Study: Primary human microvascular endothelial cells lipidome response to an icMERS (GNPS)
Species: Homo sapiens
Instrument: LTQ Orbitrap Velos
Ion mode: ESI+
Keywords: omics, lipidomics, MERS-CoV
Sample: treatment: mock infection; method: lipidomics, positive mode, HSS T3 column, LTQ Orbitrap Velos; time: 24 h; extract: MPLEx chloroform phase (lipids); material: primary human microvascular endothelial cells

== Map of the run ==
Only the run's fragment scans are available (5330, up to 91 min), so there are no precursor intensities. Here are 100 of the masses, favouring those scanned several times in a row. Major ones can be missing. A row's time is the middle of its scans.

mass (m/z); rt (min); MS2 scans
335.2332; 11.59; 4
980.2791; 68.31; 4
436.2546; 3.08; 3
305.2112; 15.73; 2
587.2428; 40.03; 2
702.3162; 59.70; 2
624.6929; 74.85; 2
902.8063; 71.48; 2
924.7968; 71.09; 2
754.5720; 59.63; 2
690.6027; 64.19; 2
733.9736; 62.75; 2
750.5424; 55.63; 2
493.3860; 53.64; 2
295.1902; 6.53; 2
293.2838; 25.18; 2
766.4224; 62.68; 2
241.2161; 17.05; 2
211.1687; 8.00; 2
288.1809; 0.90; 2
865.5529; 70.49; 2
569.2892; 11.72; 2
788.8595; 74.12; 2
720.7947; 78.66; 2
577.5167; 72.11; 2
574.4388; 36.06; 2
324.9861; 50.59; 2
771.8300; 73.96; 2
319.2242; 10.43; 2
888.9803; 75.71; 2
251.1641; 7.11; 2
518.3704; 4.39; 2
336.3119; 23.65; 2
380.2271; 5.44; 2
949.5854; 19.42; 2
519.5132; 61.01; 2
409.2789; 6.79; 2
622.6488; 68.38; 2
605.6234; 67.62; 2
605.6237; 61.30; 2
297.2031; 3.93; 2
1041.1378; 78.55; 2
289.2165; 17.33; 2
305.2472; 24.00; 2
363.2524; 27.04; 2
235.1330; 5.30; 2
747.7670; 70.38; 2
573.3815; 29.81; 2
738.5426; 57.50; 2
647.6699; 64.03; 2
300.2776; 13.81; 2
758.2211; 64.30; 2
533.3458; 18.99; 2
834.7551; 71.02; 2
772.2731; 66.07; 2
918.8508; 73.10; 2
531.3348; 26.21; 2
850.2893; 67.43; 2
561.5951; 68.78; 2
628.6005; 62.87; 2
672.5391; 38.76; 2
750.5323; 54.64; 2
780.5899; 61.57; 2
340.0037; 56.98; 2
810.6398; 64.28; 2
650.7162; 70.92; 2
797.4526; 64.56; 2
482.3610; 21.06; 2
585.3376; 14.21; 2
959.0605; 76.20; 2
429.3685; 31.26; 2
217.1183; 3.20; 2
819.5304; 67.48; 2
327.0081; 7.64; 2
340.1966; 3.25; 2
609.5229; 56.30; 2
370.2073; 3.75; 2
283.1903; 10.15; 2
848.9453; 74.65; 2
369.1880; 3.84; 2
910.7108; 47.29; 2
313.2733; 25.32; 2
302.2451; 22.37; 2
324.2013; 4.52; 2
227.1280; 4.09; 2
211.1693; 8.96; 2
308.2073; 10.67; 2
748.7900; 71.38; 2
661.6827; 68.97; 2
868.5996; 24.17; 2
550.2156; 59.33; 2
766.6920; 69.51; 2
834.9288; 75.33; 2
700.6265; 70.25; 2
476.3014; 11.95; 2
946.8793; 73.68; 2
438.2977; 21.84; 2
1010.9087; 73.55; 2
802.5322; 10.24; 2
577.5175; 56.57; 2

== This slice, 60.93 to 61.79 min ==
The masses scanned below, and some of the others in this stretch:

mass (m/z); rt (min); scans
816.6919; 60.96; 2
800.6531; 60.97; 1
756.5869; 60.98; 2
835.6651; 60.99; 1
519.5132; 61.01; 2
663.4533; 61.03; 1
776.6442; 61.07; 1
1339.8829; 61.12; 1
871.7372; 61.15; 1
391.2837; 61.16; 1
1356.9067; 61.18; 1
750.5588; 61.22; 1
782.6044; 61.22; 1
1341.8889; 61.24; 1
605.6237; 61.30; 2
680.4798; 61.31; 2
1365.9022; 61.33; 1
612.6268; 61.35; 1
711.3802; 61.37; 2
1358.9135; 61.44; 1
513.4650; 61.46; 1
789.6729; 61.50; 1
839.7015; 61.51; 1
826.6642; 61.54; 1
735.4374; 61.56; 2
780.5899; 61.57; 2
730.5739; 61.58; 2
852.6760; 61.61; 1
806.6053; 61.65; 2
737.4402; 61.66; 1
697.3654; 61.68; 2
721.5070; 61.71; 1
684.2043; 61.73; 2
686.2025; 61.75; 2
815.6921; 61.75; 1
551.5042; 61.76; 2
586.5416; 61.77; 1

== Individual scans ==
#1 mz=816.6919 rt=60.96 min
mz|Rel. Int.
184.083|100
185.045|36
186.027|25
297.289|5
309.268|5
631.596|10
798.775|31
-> Tentative composition C46H95N3O6P+. This scan alone may not settle the call.

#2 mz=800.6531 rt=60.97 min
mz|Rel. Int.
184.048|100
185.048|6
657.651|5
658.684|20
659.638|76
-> Tentative composition C46H91NO7P+. This scan alone may not settle the call.

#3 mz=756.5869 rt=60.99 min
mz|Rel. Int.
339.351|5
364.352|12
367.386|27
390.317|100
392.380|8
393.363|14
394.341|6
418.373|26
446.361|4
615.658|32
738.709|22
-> Ion formula C43H83NO7P+; adduct and structure open. Likely class: Glycerophospholipids. This scan alone may not settle the call.
Peak assignments:
  m/z 446.361 C28H48NO3+
  m/z 390.317 C28H40N+

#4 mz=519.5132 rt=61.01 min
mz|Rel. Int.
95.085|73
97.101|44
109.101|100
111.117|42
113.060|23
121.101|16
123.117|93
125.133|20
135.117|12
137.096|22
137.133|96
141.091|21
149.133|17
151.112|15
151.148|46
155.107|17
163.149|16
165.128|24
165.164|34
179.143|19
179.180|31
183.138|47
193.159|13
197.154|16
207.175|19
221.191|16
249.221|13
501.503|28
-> Tentative composition C35H67O2+.
Peak assignments:
  m/z 501.503 C35H65O+
  m/z 249.221 C17H29O+
  m/z 221.191 C15H25O+
  m/z 207.175 C14H23O+
  m/z 197.154 C12H21O2+
  m/z 193.159 C13H21O+
  m/z 183.138 C11H19O2+
  m/z 179.180 C13H23+
  m/z 179.143 C12H19O+
  m/z 165.164 C12H21+
  m/z 165.128 C11H17O+
  m/z 163.149 C12H19+
  m/z 155.107 C9H15O2+
  m/z 151.148 C11H19+
  m/z 151.112 C10H15O+
  m/z 149.133 C11H17+
  m/z 141.091 C8H13O2+
  m/z 137.133 C10H17+
  m/z 137.096 C9H13O+
  m/z 135.117 C10H15+
  m/z 125.133 C9H17+
  m/z 123.117 C9H15+
  m/z 121.101 C9H13+
  m/z 113.060 C6H9O2+
  m/z 111.117 C8H15+
  m/z 109.101 C8H13+
  m/z 97.101 C7H13+
  m/z 95.085 C7H11+

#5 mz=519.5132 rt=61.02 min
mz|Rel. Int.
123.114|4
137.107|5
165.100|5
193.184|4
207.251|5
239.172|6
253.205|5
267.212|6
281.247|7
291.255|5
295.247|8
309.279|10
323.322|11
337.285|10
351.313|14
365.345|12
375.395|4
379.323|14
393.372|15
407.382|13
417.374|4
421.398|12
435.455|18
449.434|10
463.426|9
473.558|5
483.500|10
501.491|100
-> Tentative composition C35H67O2+. This scan alone may not settle the call. Much of the strong signal is not assigned to this ion.

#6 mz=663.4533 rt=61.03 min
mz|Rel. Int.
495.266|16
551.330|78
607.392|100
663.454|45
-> [M+H]+ of C42H63O4P, probably Tris(2,4-di-tert-butylphenyl)phosphate, CC(C)(C)c1ccc(OP(=O)(Oc2ccc(C(C)(C)C)cc2C(C)(C)C)Oc2ccc(C(C)(C)C)cc2C(C)(C)C)c(C(C)(C)C)c1. Likely class: Organic phosphoric acids and derivatives.
Peak assignments:
  m/z 663.454 C42H64O4P+ (precursor)
  m/z 607.392 C38H56O4P+
  m/z 551.330 C34H48O4P+
  m/z 495.266 C30H40O4P+
Candidates for C42H63O4P [M+H]+, with the chance of each:
  78% Tris(2,4-di-tert-butylphenyl)phosphate, CC(C)(C)c1ccc(OP(=O)(Oc2ccc(C(C)(C)C)cc2C(C)(C)C)Oc2ccc(C(C)(C)C)cc2C(C)(C)C)c(C(C)(C)C)c1
  22% something else

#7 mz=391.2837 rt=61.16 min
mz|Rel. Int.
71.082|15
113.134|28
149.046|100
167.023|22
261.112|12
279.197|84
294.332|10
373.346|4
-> Tentative composition C24H39O4+. This scan alone may not settle the call. Much of the strong signal is not assigned to this ion.

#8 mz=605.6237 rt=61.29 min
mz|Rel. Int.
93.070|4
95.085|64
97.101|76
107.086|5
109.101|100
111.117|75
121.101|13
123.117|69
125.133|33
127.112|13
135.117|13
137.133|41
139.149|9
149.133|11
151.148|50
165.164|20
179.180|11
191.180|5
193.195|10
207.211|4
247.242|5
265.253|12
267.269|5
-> Tentative composition C41H81O2+.
Peak assignments:
  m/z 267.269 C18H35O+
  m/z 265.253 C18H33O+
  m/z 247.242 C18H31+
  m/z 207.211 C15H27+
  m/z 193.195 C14H25+
  m/z 191.180 C14H23+
  m/z 179.180 C13H23+
  m/z 165.164 C12H21+
  m/z 151.148 C11H19+
  m/z 149.133 C11H17+
  m/z 139.149 C10H19+
  m/z 137.133 C10H17+
  m/z 135.117 C10H15+
  m/z 127.112 C8H15O+
  m/z 125.133 C9H17+
  m/z 123.117 C9H15+
  m/z 121.101 C9H13+
  m/z 111.117 C8H15+
  m/z 109.101 C8H13+
  m/z 107.086 C8H11+
  m/z 97.101 C7H13+
  m/z 95.085 C7H11+
  m/z 93.070 C7H9+

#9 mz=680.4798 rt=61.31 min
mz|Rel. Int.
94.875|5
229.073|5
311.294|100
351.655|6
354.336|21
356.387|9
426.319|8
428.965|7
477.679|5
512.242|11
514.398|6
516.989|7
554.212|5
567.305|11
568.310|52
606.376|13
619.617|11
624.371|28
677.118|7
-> Tentative composition C42H67NO4P+. This ion alone may not settle the call.

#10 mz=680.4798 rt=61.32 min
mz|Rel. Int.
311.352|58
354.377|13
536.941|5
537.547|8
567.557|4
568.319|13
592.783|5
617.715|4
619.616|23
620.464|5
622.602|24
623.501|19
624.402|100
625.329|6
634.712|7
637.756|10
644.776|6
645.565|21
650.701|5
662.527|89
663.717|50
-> Tentative composition C42H67NO4P+. This ion alone may not settle the call. Much of the strong signal is not assigned to this ion.

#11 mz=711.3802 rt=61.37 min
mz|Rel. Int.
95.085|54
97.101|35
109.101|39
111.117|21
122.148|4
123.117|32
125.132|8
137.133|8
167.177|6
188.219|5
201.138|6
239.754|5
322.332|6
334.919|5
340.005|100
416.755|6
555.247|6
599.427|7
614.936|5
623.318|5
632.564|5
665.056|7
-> By mass alone: 137.133 C10H17+, 125.132 C9H17+, 123.117 C9H15+, 111.117 C8H15+, 109.101 C8H13+, 97.101 C7H13+, 95.085 C7H11+.

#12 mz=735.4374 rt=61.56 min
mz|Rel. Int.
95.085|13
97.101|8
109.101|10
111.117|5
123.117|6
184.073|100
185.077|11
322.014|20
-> By mass alone: 123.117 C9H15+, 111.117 C8H15+, 109.101 C8H13+, 97.101 C7H13+, 95.085 C7H11+.

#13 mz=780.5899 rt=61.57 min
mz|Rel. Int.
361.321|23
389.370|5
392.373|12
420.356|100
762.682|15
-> Ion formula C45H83NO7P+; adduct and structure open. This scan alone may not settle the call.

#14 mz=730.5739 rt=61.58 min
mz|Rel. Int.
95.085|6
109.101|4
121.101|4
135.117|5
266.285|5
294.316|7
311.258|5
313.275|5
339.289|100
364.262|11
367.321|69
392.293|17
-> Ion formula C41H81NO7P+; adduct and structure open. Likely class: Glycerophospholipids.
Peak assignments:
  m/z 392.293 C20H43NO4P+
  m/z 367.321 C23H43O3+
  m/z 364.262 C18H39NO4P+
  m/z 339.289 C21H39O3+
  m/z 313.275 C19H37O3+
  m/z 311.258 C19H35O3+
  m/z 294.316 C20H40N+
  m/z 266.285 C18H36N+
  m/z 135.117 C10H15+
  m/z 121.101 C9H13+
  m/z 109.101 C8H13+
  m/z 95.085 C7H11+

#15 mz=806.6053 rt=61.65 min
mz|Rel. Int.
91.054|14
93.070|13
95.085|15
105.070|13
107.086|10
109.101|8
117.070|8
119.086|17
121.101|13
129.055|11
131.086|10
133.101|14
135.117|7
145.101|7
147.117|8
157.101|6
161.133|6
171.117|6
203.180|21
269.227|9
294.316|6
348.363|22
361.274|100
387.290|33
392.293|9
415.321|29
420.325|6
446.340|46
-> Ion formula C47H85NO7P+; adduct and structure open. Likely class: Glycerophospholipids.
Peak assignments:
  m/z 446.340 C24H49NO4P+
  m/z 415.321 C27H43O3+
  m/z 392.293 C20H43NO4P+
  m/z 387.290 C25H39O3+
  m/z 361.274 C23H37O3+
  m/z 348.363 C24H46N+
  m/z 294.316 C20H40N+
  m/z 269.227 C20H29+
  m/z 203.180 C15H23+
  m/z 171.117 C13H15+
  m/z 161.133 C12H17+
  m/z 157.101 C12H13+
  m/z 147.117 C11H15+
  m/z 145.101 C11H13+
  m/z 135.117 C10H15+
  m/z 133.101 C10H13+
  m/z 131.086 C10H11+
  m/z 129.055 C6H9O3+
  m/z 121.101 C9H13+
  m/z 119.086 C9H11+
  m/z 117.070 C9H9+
  m/z 109.101 C8H13+
  m/z 107.086 C8H11+
  m/z 105.070 C8H9+
  m/z 95.085 C7H11+
  m/z 93.070 C7H9+
  m/z 91.054 C7H7+

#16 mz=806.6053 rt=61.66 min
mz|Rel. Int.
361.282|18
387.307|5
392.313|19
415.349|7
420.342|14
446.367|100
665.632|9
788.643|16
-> Tentatively the lipid PE 42:4 (C47H86NO8P, [M+H-H2O]+).

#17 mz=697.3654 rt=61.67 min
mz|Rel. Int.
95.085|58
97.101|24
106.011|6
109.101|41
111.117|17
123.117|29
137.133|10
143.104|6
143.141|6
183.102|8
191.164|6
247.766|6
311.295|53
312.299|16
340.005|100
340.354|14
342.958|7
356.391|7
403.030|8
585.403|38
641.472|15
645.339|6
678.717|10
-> By mass alone: 137.133 C10H17+, 123.117 C9H15+, 111.117 C8H15+, 109.101 C8H13+, 97.101 C7H13+, 95.085 C7H11+.

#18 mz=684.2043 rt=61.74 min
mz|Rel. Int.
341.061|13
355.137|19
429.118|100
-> Likely siloxane background ion. This scan alone may not settle the call.

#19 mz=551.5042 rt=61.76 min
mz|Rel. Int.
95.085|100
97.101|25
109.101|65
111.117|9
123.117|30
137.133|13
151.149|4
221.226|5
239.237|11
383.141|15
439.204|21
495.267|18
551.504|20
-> Ion formula C35H67O4+; adduct and structure open. Likely class: Glycerolipids.
Peak assignments:
  m/z 551.504 C35H67O4+ (precursor)
  m/z 239.237 C16H31O+
  m/z 221.226 C16H29+
  m/z 151.149 C11H19+
  m/z 137.133 C10H17+
  m/z 123.117 C9H15+
  m/z 111.117 C8H15+
  m/z 109.101 C8H13+
  m/z 97.101 C7H13+
  m/z 95.085 C7H11+

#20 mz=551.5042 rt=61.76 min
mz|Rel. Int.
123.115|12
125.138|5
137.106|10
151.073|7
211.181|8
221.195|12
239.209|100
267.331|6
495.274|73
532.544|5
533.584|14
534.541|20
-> Ion formula C35H67O4+; adduct and structure open. This scan alone may not settle the call. Much of the strong signal is not assigned to this ion.

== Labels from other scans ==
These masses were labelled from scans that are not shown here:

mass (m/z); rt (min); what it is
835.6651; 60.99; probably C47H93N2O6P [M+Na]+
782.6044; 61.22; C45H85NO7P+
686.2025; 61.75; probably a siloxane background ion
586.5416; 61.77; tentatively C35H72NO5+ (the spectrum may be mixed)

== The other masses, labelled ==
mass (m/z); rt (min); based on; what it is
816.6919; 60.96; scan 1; tentatively C46H95N3O6P+
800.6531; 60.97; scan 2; tentatively C46H91NO7P+
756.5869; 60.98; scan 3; probably C43H83NO7P+
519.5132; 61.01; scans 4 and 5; tentatively C35H67O2+
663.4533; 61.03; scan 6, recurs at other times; likely Tris(2,4-di-tert-butylphenyl)phosphate, C42H63O4P [M+H]+, usually a lab contaminant (perhaps background, or a peak's tail)
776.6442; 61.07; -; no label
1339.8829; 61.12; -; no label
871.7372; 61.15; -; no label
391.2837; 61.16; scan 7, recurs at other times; tentatively C24H39O4+ (the spectrum may be mixed) (perhaps background, or a peak's tail)
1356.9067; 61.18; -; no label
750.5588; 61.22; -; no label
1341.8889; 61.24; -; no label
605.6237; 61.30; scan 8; tentatively C41H81O2+
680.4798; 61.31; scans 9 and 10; tentatively C42H67NO4P+
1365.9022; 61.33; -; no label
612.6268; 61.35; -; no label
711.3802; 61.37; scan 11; no label
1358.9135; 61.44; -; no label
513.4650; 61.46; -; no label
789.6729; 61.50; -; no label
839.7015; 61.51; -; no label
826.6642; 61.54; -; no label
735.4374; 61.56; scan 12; no label
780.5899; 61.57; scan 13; probably C45H83NO7P+
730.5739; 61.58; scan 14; C41H81NO7P+
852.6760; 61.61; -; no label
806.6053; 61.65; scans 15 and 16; tentatively PE 42:4, C47H86NO8P [M+H-H2O]+
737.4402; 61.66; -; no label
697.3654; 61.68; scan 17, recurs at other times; no label (perhaps background, or a peak's tail)
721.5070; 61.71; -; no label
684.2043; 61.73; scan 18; probably a siloxane background ion
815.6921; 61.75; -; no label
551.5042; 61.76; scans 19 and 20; C35H67O4+